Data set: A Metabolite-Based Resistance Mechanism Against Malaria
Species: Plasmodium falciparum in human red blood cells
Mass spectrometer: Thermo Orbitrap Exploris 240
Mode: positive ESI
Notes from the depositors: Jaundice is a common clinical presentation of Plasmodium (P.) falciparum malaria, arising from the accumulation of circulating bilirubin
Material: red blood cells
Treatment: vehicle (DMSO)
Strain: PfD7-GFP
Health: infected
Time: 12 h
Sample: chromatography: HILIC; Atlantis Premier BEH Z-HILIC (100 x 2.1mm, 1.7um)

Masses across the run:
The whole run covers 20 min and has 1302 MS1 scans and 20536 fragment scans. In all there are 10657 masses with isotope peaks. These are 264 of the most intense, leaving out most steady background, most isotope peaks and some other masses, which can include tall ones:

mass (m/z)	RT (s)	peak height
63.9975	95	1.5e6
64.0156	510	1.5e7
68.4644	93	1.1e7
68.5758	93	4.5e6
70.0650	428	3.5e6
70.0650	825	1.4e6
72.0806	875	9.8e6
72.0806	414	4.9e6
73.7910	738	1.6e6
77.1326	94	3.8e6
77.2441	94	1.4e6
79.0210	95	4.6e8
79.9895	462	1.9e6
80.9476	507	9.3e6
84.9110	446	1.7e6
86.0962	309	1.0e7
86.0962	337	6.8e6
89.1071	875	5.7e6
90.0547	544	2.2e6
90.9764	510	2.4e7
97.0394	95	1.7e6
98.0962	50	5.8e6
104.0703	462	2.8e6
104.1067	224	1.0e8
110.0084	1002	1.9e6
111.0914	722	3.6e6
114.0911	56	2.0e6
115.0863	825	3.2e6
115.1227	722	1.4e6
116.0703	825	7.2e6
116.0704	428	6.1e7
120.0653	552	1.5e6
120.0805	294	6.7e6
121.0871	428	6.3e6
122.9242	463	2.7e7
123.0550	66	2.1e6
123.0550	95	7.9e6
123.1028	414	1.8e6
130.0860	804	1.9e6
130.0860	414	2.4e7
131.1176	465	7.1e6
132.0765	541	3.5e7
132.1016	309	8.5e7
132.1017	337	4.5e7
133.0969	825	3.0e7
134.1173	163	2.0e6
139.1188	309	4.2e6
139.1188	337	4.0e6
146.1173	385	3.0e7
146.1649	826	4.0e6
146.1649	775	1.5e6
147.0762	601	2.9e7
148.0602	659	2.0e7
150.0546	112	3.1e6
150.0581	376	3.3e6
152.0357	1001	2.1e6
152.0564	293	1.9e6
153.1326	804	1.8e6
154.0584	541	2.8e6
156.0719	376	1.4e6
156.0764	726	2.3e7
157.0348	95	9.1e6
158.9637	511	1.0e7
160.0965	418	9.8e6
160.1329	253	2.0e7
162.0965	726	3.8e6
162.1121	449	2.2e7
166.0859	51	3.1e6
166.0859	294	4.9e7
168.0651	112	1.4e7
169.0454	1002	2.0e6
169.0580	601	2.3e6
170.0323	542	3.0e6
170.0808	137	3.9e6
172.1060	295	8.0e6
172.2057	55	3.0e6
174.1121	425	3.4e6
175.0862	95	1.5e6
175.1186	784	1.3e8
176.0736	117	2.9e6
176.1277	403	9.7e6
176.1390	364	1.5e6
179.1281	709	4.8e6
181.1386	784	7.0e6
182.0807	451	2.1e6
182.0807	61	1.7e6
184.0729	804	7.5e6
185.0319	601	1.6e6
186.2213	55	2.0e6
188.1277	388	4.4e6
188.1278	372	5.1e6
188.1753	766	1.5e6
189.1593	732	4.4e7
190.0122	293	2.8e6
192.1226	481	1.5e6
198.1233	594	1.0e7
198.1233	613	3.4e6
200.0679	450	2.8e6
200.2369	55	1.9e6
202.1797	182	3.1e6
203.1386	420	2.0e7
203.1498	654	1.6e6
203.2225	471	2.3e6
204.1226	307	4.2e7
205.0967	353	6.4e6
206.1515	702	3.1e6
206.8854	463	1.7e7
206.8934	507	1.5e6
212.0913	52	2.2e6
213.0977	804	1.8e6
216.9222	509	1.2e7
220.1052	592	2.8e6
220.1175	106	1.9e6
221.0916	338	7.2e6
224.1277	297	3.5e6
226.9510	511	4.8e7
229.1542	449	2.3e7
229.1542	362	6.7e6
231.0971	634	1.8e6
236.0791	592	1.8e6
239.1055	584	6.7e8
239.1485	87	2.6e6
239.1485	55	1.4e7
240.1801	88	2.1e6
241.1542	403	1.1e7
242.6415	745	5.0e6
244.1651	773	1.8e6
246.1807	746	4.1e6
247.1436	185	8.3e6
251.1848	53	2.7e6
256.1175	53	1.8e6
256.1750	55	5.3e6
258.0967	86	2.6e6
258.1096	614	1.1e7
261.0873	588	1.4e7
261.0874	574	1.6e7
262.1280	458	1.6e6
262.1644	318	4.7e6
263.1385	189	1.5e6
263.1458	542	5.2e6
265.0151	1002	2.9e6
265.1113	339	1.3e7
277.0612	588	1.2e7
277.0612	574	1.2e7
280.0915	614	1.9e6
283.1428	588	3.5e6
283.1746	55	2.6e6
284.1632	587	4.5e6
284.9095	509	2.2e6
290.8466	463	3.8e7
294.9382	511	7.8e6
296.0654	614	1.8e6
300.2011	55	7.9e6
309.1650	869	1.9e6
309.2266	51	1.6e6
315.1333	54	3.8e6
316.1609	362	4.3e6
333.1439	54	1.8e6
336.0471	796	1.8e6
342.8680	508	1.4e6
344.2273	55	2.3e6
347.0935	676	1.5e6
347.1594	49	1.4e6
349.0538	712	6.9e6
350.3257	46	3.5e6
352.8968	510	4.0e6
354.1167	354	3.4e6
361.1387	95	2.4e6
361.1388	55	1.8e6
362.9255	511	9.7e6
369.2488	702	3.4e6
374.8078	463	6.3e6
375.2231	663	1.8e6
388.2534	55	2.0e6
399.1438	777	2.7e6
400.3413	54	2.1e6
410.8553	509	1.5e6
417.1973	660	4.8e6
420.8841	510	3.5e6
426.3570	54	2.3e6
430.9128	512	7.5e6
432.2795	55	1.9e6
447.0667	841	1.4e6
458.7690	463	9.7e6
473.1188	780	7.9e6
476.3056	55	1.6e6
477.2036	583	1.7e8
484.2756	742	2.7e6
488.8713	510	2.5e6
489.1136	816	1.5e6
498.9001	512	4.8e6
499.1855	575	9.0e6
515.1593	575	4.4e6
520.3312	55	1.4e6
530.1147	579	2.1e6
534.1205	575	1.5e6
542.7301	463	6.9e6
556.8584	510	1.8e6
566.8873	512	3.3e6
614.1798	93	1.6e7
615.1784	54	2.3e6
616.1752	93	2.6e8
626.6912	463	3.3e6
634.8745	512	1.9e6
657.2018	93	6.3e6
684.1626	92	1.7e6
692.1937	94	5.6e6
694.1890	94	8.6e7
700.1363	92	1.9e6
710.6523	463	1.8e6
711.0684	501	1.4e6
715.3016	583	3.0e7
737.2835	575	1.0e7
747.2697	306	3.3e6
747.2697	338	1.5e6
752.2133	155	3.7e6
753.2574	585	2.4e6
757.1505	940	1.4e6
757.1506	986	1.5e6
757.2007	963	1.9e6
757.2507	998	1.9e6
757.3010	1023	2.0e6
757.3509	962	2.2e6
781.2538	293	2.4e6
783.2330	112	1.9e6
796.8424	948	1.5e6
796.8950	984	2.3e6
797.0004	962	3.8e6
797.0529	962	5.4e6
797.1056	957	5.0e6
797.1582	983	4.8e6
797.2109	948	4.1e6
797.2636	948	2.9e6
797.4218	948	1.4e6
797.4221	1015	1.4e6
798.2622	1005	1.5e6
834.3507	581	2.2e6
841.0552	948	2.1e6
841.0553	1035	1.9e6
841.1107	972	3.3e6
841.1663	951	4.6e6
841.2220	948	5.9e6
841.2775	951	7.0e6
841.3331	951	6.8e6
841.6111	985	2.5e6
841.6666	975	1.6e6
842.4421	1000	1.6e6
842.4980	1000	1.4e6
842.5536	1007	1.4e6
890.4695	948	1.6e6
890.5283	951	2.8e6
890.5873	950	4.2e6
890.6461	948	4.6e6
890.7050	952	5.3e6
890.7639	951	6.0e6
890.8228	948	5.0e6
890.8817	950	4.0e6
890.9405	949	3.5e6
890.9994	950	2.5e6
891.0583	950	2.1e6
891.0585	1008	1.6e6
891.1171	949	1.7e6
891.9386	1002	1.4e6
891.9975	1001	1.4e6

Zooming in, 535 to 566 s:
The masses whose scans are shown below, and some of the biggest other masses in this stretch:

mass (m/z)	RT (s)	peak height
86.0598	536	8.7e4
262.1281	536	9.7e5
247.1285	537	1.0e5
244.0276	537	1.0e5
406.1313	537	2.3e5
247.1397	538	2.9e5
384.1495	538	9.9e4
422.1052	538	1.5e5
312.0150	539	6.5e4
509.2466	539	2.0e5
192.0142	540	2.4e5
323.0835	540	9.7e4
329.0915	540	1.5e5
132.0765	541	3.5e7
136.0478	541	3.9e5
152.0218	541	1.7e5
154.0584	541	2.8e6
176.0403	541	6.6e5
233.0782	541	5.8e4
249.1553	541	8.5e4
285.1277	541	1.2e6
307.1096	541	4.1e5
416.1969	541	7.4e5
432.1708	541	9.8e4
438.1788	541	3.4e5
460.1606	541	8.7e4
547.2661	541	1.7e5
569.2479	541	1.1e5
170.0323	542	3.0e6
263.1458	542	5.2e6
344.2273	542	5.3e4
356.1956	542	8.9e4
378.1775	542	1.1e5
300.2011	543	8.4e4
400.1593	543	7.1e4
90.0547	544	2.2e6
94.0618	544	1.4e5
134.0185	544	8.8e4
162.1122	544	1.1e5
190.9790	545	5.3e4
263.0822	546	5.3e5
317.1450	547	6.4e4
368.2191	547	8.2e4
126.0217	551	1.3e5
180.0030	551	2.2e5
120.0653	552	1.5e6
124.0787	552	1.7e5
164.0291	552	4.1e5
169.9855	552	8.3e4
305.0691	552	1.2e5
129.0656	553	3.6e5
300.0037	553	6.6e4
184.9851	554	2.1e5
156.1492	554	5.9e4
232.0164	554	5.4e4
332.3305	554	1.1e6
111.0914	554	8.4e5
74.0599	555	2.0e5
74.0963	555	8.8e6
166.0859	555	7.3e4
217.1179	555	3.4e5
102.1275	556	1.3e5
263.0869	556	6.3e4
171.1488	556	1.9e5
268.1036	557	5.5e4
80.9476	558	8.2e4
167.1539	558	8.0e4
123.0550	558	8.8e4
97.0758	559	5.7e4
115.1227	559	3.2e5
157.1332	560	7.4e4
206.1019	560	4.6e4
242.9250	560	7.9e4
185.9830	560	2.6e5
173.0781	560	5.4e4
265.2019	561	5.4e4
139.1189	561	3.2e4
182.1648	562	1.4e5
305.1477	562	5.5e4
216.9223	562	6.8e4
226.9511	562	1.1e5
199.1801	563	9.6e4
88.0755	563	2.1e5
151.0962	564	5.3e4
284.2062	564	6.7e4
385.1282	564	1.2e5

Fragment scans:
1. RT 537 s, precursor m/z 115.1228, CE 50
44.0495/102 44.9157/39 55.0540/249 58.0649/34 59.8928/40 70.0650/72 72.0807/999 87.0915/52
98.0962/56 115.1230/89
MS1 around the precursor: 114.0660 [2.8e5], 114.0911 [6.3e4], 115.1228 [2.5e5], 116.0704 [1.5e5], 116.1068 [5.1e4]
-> Likely formula C6H14N2 ([M+H]+, ion C6H15N2+).
Peaks: 115.1230: C6H15N2+ (precursor); 98.0962: C6H12N+; 87.0915: C4H11N2+; 72.0807: C4H10N+; 70.0650: C4H8N+; 55.0540: C4H7+; 44.0495: C2H6N+
Structure candidates for C6H14N2 [M+H]+, most likely first: 2,4,5-trimethylimidazolidine, CC1NC(C)C(C)N1: 0.05; 2-methyl-1,3-diazepane, CC1NCCCCN1: 0.04; N'-ethenylbutane-1,4-diamine, C=CNCCCCN: 0.04; 2-(aziridin-1-yl)-2-methylpropan-1-amine, CC(C)(CN)N1CC1: 0.03; other: 0.84

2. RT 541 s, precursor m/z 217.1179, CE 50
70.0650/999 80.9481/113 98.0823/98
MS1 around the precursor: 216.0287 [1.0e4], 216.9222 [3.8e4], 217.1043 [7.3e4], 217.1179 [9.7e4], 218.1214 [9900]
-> Ion formula C9H17N2O4+; adduct and structure open. Likely class: Carboxylic acids and derivatives.
Peaks: 70.0650: C4H8N+
Structure candidates for C9H16N2O4 [M+H]+, most likely first: 2,5-Bis(acetylamino)pentanoic acid, CC(=O)NCCCC(NC(C)=O)C(=O)O: 0.34; other: 0.66

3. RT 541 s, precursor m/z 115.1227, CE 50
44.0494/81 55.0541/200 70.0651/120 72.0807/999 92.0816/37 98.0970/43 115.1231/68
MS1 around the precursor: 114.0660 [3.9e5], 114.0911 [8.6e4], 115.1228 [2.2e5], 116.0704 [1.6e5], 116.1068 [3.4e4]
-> Likely formula C6H14N2 ([M+H]+, ion C6H15N2+).
Peaks: 115.1231: C6H15N2+ (precursor); 98.0970: C6H12N+; 72.0807: C4H10N+; 70.0651: C4H8N+; 55.0541: C4H7+; 44.0494: C2H6N+
Structure candidates for C6H14N2 [M+H]+, most likely first: 2,4,5-trimethylimidazolidine, CC1NC(C)C(C)N1: 0.05; 2-methyl-1,3-diazepane, CC1NCCCCN1: 0.04; N'-ethenylbutane-1,4-diamine, C=CNCCCCN: 0.04; 2-(aziridin-1-yl)-2-methylpropan-1-amine, CC(C)(CN)N1CC1: 0.03; other: 0.84

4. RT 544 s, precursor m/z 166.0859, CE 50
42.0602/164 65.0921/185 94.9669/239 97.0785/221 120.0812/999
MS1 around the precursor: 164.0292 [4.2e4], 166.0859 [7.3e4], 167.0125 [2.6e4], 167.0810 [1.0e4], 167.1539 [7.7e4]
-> Likely formula C9H11NO2 ([M+H]+, ion C9H12NO2+).
Peaks: 120.0812: C8H10N+
Structure candidates for C9H11NO2 [M+H]+, most likely first: Phenylalanine, NC(Cc1ccccc1)C(=O)O: 0.14; other: 0.86

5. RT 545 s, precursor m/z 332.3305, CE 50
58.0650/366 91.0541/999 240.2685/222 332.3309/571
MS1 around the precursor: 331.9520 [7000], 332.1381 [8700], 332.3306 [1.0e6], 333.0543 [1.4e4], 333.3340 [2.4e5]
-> Ion formula C23H42N+; adduct and structure open.
Peaks: 332.3309: C23H42N+ (precursor); 240.2685: C16H34N+; 91.0541: C7H7+; 58.0650: C3H8N+

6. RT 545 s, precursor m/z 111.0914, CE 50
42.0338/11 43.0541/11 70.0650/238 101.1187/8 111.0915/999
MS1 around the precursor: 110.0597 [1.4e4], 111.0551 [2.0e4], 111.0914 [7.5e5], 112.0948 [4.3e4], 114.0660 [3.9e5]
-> Ion formula C6H11N2+; adduct and structure open.
Peaks: 111.0915: C6H11N2+ (precursor); 70.0650: C4H8N+; 43.0541: C3H7+; 42.0338: C2H4N+

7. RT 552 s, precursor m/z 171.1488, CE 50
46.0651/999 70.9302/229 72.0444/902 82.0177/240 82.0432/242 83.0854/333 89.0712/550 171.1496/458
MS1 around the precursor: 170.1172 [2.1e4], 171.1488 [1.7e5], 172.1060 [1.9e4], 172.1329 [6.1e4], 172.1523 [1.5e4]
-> Likely 3-Cyclohexyl-1,1-dimethylurea, CN(C)C(=O)NC1CCCCC1 (C9H18N2O, [M+H]+). Likely class: Organic carbonic acids and derivatives.
Peaks: 171.1496: C9H19N2O+ (precursor); 89.0712: C3H9N2O+; 83.0854: C6H11+; 72.0444: C3H6NO+; 46.0651: C2H8N+
Structure candidates for C9H18N2O [M+H]+, most likely first: 3-Cyclohexyl-1,1-dimethylurea, CN(C)C(=O)NC1CCCCC1: 0.89; other: 0.11

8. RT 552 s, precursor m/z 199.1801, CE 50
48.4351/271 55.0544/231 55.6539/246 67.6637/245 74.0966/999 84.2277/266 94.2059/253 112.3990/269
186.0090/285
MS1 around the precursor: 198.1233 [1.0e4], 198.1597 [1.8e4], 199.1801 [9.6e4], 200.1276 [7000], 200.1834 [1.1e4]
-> Ion formula C11H23N2O+; adduct and structure open. Some main peaks are unassigned, so the spectrum may be mixed.

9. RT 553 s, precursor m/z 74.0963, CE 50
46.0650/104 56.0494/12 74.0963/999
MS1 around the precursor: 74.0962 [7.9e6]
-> Ion formula C4H12N+; adduct and structure open. Likely class: Organonitrogen compounds.
Peaks: 74.0963: C4H12N+ (precursor); 46.0650: C2H8N+

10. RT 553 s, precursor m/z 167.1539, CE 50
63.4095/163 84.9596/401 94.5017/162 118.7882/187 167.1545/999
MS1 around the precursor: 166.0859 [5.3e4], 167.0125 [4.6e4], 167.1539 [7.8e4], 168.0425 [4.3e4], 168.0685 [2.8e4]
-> Tentative composition C10H19N2+. This scan alone may not settle the call.

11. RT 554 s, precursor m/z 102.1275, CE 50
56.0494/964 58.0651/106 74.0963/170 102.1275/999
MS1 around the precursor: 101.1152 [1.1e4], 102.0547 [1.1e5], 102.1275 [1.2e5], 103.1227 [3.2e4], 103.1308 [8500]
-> Likely formula C6H15N ([M+H]+, ion C6H16N+). The spectrum may be mixed.

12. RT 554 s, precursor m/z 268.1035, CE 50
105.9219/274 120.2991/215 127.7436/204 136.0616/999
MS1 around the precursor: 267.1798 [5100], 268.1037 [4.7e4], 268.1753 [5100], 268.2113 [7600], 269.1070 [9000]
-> Ion formula C10H14N5O4+; adduct and structure open. This scan alone may not settle the call.
Peaks: 136.0616: C5H6N5+
Structure candidates for C10H13N5O4 [M+H]+, most likely first: 2-(hydroxymethyl)-5-(2-imino-1H-purin-9-yl)oxolane-3,4-diol, N=c1nc2c(c[nH]1)ncn2C1OC(CO)C(O)C1O: 0.12; Adenosine, Nc1ncnc2c1ncn2C1OC(CO)C(O)C1O: 0.06; 2-(6-aminopurin-9-yl)oxane-3,4,5-triol, Nc1ncnc2c1ncn2C1OCC(O)C(O)C1O: 0.04; other: 0.78

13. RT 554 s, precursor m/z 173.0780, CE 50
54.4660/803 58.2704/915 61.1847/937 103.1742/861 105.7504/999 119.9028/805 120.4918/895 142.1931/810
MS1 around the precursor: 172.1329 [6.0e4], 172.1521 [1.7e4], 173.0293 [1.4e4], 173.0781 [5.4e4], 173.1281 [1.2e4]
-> Ion formula C6H14NaO4+; adduct and structure open. This ion alone may not settle the call. Some main peaks are unassigned, so the spectrum may be mixed. The spectrum may be mixed.

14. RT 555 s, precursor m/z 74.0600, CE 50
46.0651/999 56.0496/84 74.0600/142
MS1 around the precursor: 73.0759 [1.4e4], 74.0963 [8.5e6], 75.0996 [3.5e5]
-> Likely formula C3H7NO ([M+H]+, ion C3H8NO+). The spectrum may be mixed.
Peaks: 74.0600: C3H8NO+ (precursor); 56.0496: C3H6N+; 46.0651: C2H8N+
Structure candidates for C3H7NO [M+H]+, most likely first: Dimethylformamide, CN(C)C=O: 0.33; N-Methylacetamide, CNC(C)=O: 0.13; Aminoacetone, CC(=O)CN: 0.04; Propanamide, CCC(N)=O: 0.03; other: 0.47

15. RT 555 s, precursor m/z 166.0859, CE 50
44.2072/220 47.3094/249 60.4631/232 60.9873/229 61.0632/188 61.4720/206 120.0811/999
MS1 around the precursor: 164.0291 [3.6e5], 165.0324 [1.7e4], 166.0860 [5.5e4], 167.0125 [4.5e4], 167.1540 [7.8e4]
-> Likely formula C9H11NO2 ([M+H]+, ion C9H12NO2+). Some main peaks are unassigned, so the spectrum may be mixed.

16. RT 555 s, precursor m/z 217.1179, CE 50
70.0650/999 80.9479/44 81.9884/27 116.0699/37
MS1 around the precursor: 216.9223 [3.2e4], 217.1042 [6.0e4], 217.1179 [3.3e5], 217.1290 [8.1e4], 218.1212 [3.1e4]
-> Ion formula C9H17N2O4+; adduct and structure open.
Peaks: 70.0650: C4H8N+
Structure candidates for C9H16N2O4 [M+H]+, most likely first: 2,5-Bis(acetylamino)pentanoic acid, CC(=O)NCCCC(NC(C)=O)C(=O)O: 0.11; other: 0.89

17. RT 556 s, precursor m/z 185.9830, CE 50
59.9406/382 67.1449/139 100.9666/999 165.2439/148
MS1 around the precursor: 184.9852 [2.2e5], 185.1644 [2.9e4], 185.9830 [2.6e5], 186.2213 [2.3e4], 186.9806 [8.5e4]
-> Reads as inorganic or metal-containing ion. This scan alone may not settle the call.

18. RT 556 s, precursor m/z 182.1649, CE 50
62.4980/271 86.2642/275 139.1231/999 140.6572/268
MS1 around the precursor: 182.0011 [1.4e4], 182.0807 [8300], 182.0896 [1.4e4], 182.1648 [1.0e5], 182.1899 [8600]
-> Ion formula C10H20N3+; adduct and structure open. This scan alone may not settle the call.
Peaks: 139.1231: C8H15N2+

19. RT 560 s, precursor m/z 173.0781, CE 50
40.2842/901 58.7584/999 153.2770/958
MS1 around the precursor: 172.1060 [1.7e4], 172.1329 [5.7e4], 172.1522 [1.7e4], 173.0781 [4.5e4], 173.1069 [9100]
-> Ion formula C6H14NaO4+; adduct and structure open. This ion alone may not settle the call. Some main peaks are unassigned, so the spectrum may be mixed.

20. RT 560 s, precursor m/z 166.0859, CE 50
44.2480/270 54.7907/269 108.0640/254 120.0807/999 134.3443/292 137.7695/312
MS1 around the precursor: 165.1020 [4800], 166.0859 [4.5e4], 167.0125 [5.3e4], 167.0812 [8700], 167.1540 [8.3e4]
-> Ion formula C9H12NO2+; adduct and structure open. This scan alone may not settle the call. Some main peaks are unassigned, so the spectrum may be mixed.

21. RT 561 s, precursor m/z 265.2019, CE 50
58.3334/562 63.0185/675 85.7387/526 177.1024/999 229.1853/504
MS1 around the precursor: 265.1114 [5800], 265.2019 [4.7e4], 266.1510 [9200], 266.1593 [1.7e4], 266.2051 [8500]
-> Tentative composition C14H25N4O+. This scan alone may not settle the call. Some main peaks are unassigned, so the spectrum may be mixed.

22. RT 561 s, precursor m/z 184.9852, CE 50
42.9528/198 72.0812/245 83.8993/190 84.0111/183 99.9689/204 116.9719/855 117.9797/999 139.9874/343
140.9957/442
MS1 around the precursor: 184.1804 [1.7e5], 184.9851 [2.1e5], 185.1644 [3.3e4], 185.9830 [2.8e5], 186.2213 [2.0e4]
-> Reads as inorganic or metal-containing ion.

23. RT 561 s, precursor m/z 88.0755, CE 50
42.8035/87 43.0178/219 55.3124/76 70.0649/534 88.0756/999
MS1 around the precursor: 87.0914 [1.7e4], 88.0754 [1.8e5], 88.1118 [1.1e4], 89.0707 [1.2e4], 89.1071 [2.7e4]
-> Likely formula C4H9NO ([M+H]+, ion C4H10NO+).
Peaks: 88.0756: C4H10NO+ (precursor); 70.0649: C4H8N+; 43.0178: C2H3O+
Structure candidates for C4H9NO [M+H]+, most likely first: Dimethylacetamide, CC(=O)N(C)C: 0.24; 3-aminobutan-2-one, CC(=O)C(C)N: 0.07; pyrrolidin-3-ol, OC1CCNC1: 0.04; 2-(1-Aziridinyl)ethanol, OCCN1CC1: 0.03; other: 0.62

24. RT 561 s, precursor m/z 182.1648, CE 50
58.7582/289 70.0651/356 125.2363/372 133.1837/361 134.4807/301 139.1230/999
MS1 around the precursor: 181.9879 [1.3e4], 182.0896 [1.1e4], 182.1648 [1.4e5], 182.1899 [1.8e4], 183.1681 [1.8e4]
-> Likely formula C10H19N3 ([M+H]+, ion C10H20N3+). This scan alone may not settle the call.
Peaks: 139.1230: C8H15N2+; 70.0651: C4H8N+

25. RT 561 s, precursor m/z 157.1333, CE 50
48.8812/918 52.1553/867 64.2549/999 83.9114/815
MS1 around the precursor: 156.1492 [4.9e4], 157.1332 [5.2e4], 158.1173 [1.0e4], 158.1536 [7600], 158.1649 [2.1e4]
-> Ion formula C8H17N2O+; adduct and structure open. This scan alone may not settle the call. Some main peaks are unassigned, so the spectrum may be mixed.

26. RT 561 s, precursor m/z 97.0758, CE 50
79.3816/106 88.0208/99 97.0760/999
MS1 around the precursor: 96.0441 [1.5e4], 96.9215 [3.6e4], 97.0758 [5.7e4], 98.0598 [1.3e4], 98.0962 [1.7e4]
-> Ion formula C5H9N2+; adduct and structure open. This scan alone may not settle the call.

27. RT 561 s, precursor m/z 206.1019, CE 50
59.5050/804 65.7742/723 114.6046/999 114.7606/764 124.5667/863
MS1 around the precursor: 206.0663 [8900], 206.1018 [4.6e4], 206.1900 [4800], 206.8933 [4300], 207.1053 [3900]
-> Ion formula C8H16NO5+; adduct and structure open. This scan alone may not settle the call. Some main peaks are unassigned, so the spectrum may be mixed.

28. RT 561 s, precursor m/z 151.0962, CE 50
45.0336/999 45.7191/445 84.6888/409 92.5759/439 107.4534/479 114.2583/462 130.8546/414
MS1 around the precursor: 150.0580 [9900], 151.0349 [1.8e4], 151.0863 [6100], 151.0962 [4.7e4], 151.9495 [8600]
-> Ion formula C6H15O4+; adduct and structure open. This scan alone may not settle the call. Some main peaks are unassigned, so the spectrum may be mixed.

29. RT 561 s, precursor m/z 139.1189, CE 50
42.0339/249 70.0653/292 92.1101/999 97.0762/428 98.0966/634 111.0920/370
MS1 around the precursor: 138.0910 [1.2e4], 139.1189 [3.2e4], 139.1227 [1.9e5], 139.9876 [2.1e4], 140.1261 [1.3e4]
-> Not annotated. The spectrum may be mixed.

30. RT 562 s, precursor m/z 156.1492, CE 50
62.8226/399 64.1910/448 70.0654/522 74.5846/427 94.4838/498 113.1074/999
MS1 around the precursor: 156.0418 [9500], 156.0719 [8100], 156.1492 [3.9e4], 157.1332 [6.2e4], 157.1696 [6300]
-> Ion formula C8H18N3+; adduct and structure open. Some main peaks are unassigned, so the spectrum may be mixed.

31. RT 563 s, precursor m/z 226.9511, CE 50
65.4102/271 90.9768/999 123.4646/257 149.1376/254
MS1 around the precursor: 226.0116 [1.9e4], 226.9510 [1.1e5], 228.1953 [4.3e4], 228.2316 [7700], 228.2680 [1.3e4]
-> Reads as salt cluster ion. This scan alone may not settle the call.

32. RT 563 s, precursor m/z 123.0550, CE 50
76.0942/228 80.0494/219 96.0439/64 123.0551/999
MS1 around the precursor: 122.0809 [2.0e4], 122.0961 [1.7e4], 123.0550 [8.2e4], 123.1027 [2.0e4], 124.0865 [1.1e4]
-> Likely formula C6H6N2O ([M+H]+, ion C6H7N2O+).
Peaks: 123.0551: C6H7N2O+ (precursor); 96.0439: C5H6NO+; 80.0494: C5H6N+
Structure candidates for C6H6N2O [M+H]+, most likely first: Nicotinamide, NC(=O)c1cccnc1: 0.49; Isonicotinamide, NC(=O)c1ccncc1: 0.16; 4H-pyrrolo[1,2-e][1,2,5]oxadiazine, C1=NOc2cccn2C1: 0.05; other: 0.30

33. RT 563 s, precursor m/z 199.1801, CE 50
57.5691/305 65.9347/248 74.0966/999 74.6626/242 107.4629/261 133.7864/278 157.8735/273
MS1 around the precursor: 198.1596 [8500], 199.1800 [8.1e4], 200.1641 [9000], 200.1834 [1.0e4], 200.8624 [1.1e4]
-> Likely formula C11H22N2O ([M+H]+, ion C11H23N2O+). Some main peaks are unassigned, so the spectrum may be mixed.

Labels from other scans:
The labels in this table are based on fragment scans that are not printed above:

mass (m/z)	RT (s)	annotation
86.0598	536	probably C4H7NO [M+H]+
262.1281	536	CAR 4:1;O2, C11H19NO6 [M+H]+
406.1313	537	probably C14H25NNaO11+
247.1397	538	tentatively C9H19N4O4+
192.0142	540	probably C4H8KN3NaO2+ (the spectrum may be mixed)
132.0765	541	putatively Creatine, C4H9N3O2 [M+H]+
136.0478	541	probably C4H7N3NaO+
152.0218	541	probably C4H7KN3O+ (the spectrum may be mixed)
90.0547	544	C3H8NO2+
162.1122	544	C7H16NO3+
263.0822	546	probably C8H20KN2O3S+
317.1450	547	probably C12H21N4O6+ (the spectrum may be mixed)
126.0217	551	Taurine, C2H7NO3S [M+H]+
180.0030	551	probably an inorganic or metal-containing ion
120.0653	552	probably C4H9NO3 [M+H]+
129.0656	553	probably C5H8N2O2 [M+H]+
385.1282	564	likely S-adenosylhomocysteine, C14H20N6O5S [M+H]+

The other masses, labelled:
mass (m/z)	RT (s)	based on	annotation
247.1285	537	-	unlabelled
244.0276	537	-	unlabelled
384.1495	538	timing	probably [M+H]+ of the molecule that gives 406.1313 (C14H25NO11)
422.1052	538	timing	probably [M+K]+ of the molecule that gives 406.1313 (C14H25NO11)
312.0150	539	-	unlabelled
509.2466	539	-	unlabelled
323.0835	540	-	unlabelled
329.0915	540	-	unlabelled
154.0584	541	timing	probably [M+Na]+ of the molecule that gives 132.0765 (putatively Creatine)
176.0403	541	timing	probably [M+2Na-H]+ of the molecule that gives 132.0765 (putatively Creatine)
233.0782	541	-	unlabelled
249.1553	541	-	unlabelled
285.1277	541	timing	probably [2M+Na]+ of the molecule that gives 132.0765 (putatively Creatine)
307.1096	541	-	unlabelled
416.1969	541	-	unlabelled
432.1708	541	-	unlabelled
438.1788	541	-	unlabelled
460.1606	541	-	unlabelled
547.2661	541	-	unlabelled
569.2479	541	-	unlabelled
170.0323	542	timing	probably [M+K]+ of the molecule that gives 132.0765 (putatively Creatine)
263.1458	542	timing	probably [2M+H]+ of the molecule that gives 132.0765 (putatively Creatine)
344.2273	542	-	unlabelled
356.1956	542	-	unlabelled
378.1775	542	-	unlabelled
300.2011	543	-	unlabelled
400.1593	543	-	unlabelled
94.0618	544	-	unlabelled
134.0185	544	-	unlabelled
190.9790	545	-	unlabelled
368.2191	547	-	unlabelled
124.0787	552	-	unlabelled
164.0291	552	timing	probably [M+2Na-H]+ of the molecule that gives 120.0653 (C4H9NO3)
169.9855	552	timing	probably [M+2Na-H]+ of the molecule that gives 126.0217 (Taurine)
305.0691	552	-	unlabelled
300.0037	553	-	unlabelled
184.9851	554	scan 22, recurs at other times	probably an inorganic or metal-containing ion (perhaps background, or a peak's tail)
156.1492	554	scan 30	probably C8H18N3+ (the spectrum may be mixed)
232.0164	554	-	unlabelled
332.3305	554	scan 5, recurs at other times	C23H42N+ (perhaps background, or a peak's tail)
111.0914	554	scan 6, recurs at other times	C6H11N2+ (perhaps background, or a peak's tail)
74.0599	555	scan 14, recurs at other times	probably C3H7NO [M+H]+ (the spectrum may be mixed) (perhaps background, or a peak's tail)
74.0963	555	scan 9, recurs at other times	C4H12N+ (perhaps background, or a peak's tail)
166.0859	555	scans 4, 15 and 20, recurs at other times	probably C9H11NO2 [M+H]+ (perhaps background, or a peak's tail)
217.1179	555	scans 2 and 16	C9H17N2O4+
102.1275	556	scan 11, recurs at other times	probably C6H15N [M+H]+ (the spectrum may be mixed) (perhaps background, or a peak's tail)
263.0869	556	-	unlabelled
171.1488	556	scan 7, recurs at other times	likely 3-Cyclohexyl-1,1-dimethylurea, C9H18N2O [M+H]+ (perhaps background, or a peak's tail)
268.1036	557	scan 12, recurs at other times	probably C10H14N5O4+ (perhaps background, or a peak's tail)
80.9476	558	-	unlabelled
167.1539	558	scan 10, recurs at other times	tentatively C10H19N2+ (perhaps background, or a peak's tail)
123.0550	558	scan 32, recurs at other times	probably C6H6N2O [M+H]+ (perhaps background, or a peak's tail)
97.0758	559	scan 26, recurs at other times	probably C5H9N2+ (perhaps background, or a peak's tail)
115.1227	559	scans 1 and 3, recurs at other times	probably C6H14N2 [M+H]+ (perhaps background, or a peak's tail)
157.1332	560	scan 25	probably C8H17N2O+ (the spectrum may be mixed)
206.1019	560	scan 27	probably C8H16NO5+ (the spectrum may be mixed)
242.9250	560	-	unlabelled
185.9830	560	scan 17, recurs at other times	probably an inorganic or metal-containing ion (perhaps background, or a peak's tail)
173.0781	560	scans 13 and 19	probably C6H14NaO4+ (the spectrum may be mixed)
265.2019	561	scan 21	tentatively C14H25N4O+ (the spectrum may be mixed)
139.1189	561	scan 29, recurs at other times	unlabelled (perhaps background, or a peak's tail)
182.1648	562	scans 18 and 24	probably C10H19N3 [M+H]+
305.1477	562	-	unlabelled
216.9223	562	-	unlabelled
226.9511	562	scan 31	probably a salt cluster ion
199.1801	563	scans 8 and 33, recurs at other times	probably C11H22N2O [M+H]+ (the spectrum may be mixed) (perhaps background, or a peak's tail)
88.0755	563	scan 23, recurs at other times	probably C4H9NO [M+H]+ (perhaps background, or a peak's tail)
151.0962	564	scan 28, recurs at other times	probably C6H15O4+ (the spectrum may be mixed) (perhaps background, or a peak's tail)
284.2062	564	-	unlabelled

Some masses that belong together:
- At 537 s, 3 masses probably come from one molecule, C14H25NO11: 406.1313 [M+Na]+, 384.1495 [M+H]+ and 422.1052 [M+K]+.
- At 541 s, 6 masses probably come from one molecule, putatively Creatine (C4H9N3O2): 132.0765 [M+H]+, 154.0584 [M+Na]+, 170.0323 [M+K]+, 176.0403 [M+2Na-H]+, 263.1458 [2M+H]+ and 285.1277 [2M+Na]+.
- At 551 s, 2 masses probably come from one molecule, Taurine (C2H7NO3S): 126.0217 [M+H]+ and 169.9855 [M+2Na-H]+.
- At 552 s, 2 masses probably come from one molecule, C4H9NO3: 120.0653 [M+H]+ and 164.0291 [M+2Na-H]+.